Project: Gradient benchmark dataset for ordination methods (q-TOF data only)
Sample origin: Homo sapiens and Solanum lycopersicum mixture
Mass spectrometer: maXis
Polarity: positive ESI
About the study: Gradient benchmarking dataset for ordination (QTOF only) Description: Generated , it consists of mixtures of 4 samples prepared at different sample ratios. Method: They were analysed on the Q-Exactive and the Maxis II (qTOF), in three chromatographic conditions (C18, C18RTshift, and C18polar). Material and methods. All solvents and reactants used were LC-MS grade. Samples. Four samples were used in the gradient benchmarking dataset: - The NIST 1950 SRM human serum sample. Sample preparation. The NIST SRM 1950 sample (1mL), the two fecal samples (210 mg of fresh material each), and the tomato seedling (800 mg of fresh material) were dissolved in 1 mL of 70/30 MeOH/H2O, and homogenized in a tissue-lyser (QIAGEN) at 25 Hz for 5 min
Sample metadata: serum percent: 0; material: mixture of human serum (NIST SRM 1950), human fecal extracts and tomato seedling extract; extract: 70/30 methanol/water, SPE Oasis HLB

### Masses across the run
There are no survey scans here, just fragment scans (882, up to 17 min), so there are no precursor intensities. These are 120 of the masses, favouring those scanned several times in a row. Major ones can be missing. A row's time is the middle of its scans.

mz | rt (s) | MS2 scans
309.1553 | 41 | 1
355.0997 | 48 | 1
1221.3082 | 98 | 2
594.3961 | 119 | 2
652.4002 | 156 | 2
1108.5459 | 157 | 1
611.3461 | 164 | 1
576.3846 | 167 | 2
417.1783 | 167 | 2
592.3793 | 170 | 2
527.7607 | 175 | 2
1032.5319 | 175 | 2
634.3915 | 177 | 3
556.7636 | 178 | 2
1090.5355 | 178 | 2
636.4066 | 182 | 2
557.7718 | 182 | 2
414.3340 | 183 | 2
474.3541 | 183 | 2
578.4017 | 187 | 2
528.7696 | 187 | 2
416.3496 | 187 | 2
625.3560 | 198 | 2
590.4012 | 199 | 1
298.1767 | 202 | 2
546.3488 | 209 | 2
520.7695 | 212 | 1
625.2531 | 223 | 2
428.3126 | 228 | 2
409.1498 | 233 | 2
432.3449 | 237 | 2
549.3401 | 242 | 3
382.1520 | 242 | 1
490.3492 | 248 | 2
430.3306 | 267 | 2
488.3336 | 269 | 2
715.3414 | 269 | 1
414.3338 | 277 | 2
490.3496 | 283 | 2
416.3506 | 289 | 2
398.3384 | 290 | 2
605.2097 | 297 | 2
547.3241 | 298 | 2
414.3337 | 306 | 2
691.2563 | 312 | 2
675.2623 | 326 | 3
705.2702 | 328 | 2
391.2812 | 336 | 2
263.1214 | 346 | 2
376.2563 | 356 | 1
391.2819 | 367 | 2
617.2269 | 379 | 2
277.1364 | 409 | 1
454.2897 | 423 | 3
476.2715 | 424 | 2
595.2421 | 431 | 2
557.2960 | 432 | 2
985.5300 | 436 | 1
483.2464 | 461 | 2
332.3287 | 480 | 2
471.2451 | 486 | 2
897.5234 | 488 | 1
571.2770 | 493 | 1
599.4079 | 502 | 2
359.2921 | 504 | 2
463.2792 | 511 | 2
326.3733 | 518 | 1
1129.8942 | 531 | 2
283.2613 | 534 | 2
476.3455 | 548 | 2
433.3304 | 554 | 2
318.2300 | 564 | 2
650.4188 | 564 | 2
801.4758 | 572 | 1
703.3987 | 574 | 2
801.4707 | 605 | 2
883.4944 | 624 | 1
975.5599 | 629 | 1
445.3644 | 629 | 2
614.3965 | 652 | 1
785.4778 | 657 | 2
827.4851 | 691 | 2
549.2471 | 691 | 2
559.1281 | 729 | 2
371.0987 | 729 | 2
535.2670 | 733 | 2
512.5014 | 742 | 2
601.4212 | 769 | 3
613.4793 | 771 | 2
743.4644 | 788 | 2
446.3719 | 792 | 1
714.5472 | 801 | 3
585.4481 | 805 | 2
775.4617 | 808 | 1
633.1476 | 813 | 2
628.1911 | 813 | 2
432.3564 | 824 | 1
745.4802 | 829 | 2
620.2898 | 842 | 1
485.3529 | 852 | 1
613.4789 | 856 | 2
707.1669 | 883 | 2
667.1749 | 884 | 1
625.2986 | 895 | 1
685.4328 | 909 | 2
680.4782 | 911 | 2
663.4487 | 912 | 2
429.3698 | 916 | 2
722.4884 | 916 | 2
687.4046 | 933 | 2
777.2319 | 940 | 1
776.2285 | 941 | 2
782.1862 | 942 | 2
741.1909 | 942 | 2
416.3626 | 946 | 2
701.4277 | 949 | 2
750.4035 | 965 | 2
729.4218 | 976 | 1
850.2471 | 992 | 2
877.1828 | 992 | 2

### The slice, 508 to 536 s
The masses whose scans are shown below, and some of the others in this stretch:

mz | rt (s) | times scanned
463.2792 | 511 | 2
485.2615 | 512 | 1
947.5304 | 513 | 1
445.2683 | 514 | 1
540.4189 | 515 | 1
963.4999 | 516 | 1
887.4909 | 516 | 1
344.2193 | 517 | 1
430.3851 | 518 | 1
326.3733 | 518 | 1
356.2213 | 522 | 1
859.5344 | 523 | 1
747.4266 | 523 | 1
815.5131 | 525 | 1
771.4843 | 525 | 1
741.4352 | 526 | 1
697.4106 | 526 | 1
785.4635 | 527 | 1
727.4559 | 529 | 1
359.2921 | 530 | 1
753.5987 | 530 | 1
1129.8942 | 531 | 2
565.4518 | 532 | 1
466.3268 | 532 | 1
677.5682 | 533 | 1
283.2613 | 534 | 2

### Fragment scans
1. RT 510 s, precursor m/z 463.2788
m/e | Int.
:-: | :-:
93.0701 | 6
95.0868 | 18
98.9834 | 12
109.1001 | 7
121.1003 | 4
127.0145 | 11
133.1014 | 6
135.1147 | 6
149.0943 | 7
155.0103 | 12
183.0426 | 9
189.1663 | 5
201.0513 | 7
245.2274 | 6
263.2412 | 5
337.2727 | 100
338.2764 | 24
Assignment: [M+H]+ of C23H43O7P; a weak lead is CCCCCC=CCC=CCCCCCCCC(=O)OCC(O)COP(=O)(O)OCC or something close to it. (p = 0.52). Likely class: Glycerophospholipids.
Fragment ions: 93.0701: C7H9+; 98.9834: H4O4P+; 109.1001: C8H13+; 121.1003: C9H13+; 127.0145: C2H8O4P+; 133.1014: C10H13+; 155.0103: C3H8O5P+; 201.0513: C5H14O6P+; 337.2727: C21H37O3+
Chance of each structure for C23H43O7P [M+H]+: CCCCCC=CCC=CCCCCCCCC(=O)OCC(O)COP(=O)(O)OCC: 0.33; CCCCCC=CCC=CCCCCCCCC(=O)OC(CO)COP(=O)(O)OCC (in silico): 0.05; other: 0.62

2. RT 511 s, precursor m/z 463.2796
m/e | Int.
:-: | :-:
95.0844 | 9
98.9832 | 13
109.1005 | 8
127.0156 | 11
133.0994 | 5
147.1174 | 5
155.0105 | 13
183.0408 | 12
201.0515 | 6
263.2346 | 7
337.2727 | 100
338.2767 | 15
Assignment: [M+H]+ of C23H43O7P; a weak lead is CCCCCC=CCC=CCCCCCCCC(=O)OCC(O)COP(=O)(O)OCC or something close to it. (p = 0.52). Likely class: Glycerophospholipids.
Fragment ions: 95.0844: C7H11+; 98.9832: H4O4P+; 109.1005: C8H13+; 127.0156: C2H8O4P+; 147.1174: C11H15+; 155.0105: C3H8O5P+; 183.0408: C5H12O5P+; 201.0515: C5H14O6P+; 337.2727: C21H37O3+
Chance of each structure for C23H43O7P [M+H]+: CCCCCC=CCC=CCCCCCCCC(=O)OCC(O)COP(=O)(O)OCC: 0.33; CCCCCC=CCC=CCCCCCCCC(=O)OC(CO)COP(=O)(O)OCC (in silico): 0.05; other: 0.62

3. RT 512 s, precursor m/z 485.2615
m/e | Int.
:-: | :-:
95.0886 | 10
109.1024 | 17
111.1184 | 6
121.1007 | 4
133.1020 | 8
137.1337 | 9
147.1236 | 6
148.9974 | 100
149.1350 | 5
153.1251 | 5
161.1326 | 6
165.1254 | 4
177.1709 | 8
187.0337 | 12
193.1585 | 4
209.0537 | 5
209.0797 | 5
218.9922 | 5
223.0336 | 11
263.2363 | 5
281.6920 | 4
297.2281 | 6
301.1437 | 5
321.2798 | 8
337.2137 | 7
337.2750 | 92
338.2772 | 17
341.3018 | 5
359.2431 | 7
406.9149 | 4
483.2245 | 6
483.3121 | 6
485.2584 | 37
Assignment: Comes out with scan 1, and the two masses fit one molecule, C23H43O7P, as [M+H]+ there and [M+Na]+ here. So this ion is probably C23H43NaO7P+.

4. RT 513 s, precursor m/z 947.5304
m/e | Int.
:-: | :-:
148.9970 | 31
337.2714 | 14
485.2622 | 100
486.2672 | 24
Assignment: Appears at about the same time as scan 1, and together they fit one molecule, C23H43O7P, as [M+H]+ there and [2M+Na]+ here. The ion is then C46H86NaO14P2+.
Fragment ions: 148.9970: C2H7NaO4P+; 485.2622: C23H43NaO7P+

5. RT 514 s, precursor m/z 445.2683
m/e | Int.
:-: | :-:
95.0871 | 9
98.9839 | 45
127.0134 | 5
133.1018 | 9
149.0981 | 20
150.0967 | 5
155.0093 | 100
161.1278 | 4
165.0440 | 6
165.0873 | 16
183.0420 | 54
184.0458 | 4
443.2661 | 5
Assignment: Best ion formula, uncertain: C23H42O6P+. Another ion of the same compound would help confirm this. (p = 0.68).
Fragment ions: 98.9839: H4O4P+; 133.1018: C10H13+; 155.0093: C3H8O5P+; 183.0420: C5H12O5P+

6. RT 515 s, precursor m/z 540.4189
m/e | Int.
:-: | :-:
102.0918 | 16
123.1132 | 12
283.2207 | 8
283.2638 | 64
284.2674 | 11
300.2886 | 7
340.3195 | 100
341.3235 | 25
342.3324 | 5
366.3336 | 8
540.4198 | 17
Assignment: C31H58NO6+; most likely C31H57NO6 as [M+H]+. No structure assigned. (p = 0.80). Likely class: Fatty Acyls.
Fragment ions: 102.0918: C5H12NO+; 283.2638: C18H35O2+; 300.2886: C18H38NO2+; 340.3195: C21H42NO2+; 540.4198: C31H58NO6+ (precursor)
Chance of each structure for C31H57NO6 [M+H]+: CCCCCCCCCCCCCCCC(=O)OCCN1C(C)(C)CC(OC(=O)CCC(=O)O)CC1(C)C (in silico): 0.23; other: 0.77

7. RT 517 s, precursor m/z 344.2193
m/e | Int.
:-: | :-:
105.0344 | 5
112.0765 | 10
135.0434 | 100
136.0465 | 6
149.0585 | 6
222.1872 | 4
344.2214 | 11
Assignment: Ranked ion formulas (unconfirmed): C21H30NO3+, score 0.66. Top candidate: [M+H]+ of C21H29NO3. If C21H30NO3+: assigned product ions: 149.0585 C9H9O2+, 135.0434 C8H7O2+, 112.0765 C6H10NO+.

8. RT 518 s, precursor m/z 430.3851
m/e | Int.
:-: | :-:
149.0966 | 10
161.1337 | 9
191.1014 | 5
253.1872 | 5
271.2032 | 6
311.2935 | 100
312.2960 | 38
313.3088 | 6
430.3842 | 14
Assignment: [M]+ of C25H52NO4; a weak lead is bis(2-hydroxyethyl)-methyl-(2-octadecanoyloxyethyl)azanium, CCCCCCCCCCCCCCCCCC(=O)OCC[N+](C)(CCO)CCO or something close to it. (p = 0.59).
Fragment ions: 149.0966: C10H13O+; 311.2935: C20H39O2+; 313.3088: C20H41O2+; 430.3842: C25H52NO4+ (precursor)

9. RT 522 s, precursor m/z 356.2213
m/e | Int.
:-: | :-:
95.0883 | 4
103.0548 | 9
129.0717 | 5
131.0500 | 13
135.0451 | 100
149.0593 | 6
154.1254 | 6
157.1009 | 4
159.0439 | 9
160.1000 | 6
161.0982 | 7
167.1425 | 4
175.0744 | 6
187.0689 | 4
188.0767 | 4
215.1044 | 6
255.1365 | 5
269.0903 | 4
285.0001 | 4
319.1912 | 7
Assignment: Ion formula C22H30NO3+; adduct and structure open. A better scan would help confirm this.

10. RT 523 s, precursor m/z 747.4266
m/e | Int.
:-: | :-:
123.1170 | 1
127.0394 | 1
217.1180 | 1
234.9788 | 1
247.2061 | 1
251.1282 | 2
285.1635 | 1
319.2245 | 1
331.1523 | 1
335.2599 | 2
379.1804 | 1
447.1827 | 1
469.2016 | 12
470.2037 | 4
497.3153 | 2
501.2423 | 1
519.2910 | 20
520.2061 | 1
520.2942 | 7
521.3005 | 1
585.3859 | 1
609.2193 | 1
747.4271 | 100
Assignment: By mass alone: 127.0394 C6H7O3+, 123.1170 C9H15+.

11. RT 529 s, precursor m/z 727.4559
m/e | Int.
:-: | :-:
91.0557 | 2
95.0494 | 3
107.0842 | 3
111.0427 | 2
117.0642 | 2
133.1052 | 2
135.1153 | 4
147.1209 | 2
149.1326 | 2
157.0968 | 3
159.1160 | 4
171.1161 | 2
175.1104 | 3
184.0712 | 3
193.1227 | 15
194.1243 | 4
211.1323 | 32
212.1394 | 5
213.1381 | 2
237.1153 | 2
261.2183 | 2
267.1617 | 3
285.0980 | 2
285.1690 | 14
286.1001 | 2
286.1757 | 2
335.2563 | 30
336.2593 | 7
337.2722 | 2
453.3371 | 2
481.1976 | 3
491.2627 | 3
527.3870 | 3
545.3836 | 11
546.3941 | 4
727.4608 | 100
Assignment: By mass alone: 171.1161 C13H15+, 159.1160 C12H15+, 149.1326 C11H17+, 95.0494 C6H7O+.

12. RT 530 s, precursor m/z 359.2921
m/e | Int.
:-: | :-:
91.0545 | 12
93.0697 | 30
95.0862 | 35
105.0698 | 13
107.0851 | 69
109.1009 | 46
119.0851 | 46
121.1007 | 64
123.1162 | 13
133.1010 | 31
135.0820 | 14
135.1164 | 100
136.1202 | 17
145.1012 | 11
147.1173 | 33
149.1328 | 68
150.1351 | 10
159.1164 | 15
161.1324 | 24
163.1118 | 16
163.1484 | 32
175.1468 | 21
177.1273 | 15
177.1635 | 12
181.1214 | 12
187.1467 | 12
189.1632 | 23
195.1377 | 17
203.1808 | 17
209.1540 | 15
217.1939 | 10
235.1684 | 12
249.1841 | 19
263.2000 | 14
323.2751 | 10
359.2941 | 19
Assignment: Ion formula C24H39O2+; adduct and structure open. (p = 1.00).
Fragment ions: 91.0545: C7H7+; 93.0697: C7H9+; 95.0862: C7H11+; 105.0698: C8H9+; 107.0851: C8H11+; 109.1009: C8H13+; 119.0851: C9H11+; 121.1007: C9H13+; 123.1162: C9H15+; 133.1010: C10H13+; 135.1164: C10H15+; 145.1012: C11H13+; 147.1173: C11H15+; 149.1328: C11H17+; 159.1164: C12H15+; 161.1324: C12H17+; 163.1118: C11H15O+; 163.1484: C12H19+; 175.1468: C13H19+; 177.1273: C12H17O+; 177.1635: C13H21+; 181.1214: C11H17O2+; 189.1632: C14H21+; 195.1377: C12H19O2+; 209.1540: C13H21O2+; 217.1939: C16H25+; 235.1684: C15H23O2+; 249.1841: C16H25O2+; 263.2000: C17H27O2+; 359.2941: C24H39O2+ (precursor)

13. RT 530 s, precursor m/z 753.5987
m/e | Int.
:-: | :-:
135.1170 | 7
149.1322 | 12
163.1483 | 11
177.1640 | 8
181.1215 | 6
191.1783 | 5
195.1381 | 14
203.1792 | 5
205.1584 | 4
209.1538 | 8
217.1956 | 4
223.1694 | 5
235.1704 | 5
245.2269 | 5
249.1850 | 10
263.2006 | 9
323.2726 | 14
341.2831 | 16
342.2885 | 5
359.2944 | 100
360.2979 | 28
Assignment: Ion formula C48H81O6+; adduct and structure open. (p = 1.00).
Fragment ions: 135.1170: C10H15+; 149.1322: C11H17+; 163.1483: C12H19+; 177.1640: C13H21+; 181.1215: C11H17O2+; 191.1783: C14H23+; 195.1381: C12H19O2+; 203.1792: C15H23+; 205.1584: C14H21O+; 209.1538: C13H21O2+; 217.1956: C16H25+; 223.1694: C14H23O2+; 245.2269: C18H29+; 249.1850: C16H25O2+; 263.2006: C17H27O2+; 323.2726: C24H35+; 341.2831: C24H37O+; 359.2944: C24H39O2+

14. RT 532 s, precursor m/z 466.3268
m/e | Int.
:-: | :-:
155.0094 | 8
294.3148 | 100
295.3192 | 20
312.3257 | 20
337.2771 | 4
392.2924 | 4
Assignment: C23H49NO6P+; most likely C23H48NO6P as [M+H]+. No structure assigned. (p = 0.96).
Fragment ions: 155.0094: C3H8O5P+; 294.3148: C20H40N+; 312.3257: C20H42NO+; 392.2924: C20H43NO4P+
Chance of each structure for C23H48NO6P [M+H]+: CCCCCCCCC=CCCCCCCCCNCCOP(=O)(O)OCC(O)CO (in silico): 0.09; other: 0.91

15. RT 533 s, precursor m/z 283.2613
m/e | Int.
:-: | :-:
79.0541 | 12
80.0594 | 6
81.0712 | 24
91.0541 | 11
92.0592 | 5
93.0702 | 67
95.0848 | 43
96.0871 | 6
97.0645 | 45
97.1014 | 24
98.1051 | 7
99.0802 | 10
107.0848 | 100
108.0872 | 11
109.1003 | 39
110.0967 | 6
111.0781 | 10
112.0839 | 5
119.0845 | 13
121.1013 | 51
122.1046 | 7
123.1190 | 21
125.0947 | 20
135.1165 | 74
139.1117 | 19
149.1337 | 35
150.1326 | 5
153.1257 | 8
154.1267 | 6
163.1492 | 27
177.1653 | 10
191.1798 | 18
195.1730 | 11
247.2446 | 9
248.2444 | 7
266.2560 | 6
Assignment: C18H35O2+; most likely C18H34O2 as [M+H]+. No structure assigned. (p = 0.85).
Fragment ions: 79.0541: C6H7+; 91.0541: C7H7+; 93.0702: C7H9+; 95.0848: C7H11+; 97.0645: C6H9O+; 97.1014: C7H13+; 99.0802: C6H11O+; 107.0848: C8H11+; 109.1003: C8H13+; 119.0845: C9H11+; 121.1013: C9H13+; 135.1165: C10H15+; 139.1117: C9H15O+; 195.1730: C13H23O+

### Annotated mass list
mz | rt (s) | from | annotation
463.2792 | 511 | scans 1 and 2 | tentatively CCCCCC=CCC=CCCCCCCCC(=O)OCC(O)COP(=O)(O)OCC or an isomer, C23H43O7P [M+H]+
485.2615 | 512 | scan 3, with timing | probably [M+Na]+ of the molecule that gives 463.2792 (tentatively CCCCCC=CCC=CCCCCCCCC(=O)OCC(O)COP(=O)(O)OCC or an isomer)
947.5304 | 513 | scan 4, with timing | probably [2M+Na]+ of the molecule that gives 463.2792 (tentatively CCCCCC=CCC=CCCCCCCCC(=O)OCC(O)COP(=O)(O)OCC or an isomer)
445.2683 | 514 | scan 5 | tentatively C23H42O6P+
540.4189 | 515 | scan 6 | probably C31H57NO6 [M+H]+
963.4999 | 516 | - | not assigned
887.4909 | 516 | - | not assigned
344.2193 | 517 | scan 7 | not assigned
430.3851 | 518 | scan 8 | tentatively bis(2-hydroxyethyl)-methyl-(2-octadecanoyloxyethyl)azanium or an isomer, C25H52NO4 [M]+, usually a lab contaminant
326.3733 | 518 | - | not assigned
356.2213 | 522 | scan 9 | probably C22H30NO3+
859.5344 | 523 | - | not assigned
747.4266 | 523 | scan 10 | not assigned
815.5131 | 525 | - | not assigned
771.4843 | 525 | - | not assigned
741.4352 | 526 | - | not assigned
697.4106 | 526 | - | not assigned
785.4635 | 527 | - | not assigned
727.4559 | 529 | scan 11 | not assigned
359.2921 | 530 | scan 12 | C24H39O2+
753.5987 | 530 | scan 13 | C48H81O6+
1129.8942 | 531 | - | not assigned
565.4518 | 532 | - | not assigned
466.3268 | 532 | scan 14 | probably C23H48NO6P [M+H]+
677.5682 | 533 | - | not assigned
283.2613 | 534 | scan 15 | probably C18H34O2 [M+H]+

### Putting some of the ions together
- At 511 s, 3 masses probably come from one molecule, tentatively CCCCCC=CCC=CCCCCCCCC(=O)OCC(O)COP(=O)(O)OCC or an isomer (C23H43O7P): 463.2792 [M+H]+, 485.2615 [M+Na]+ and 947.5304 [2M+Na]+.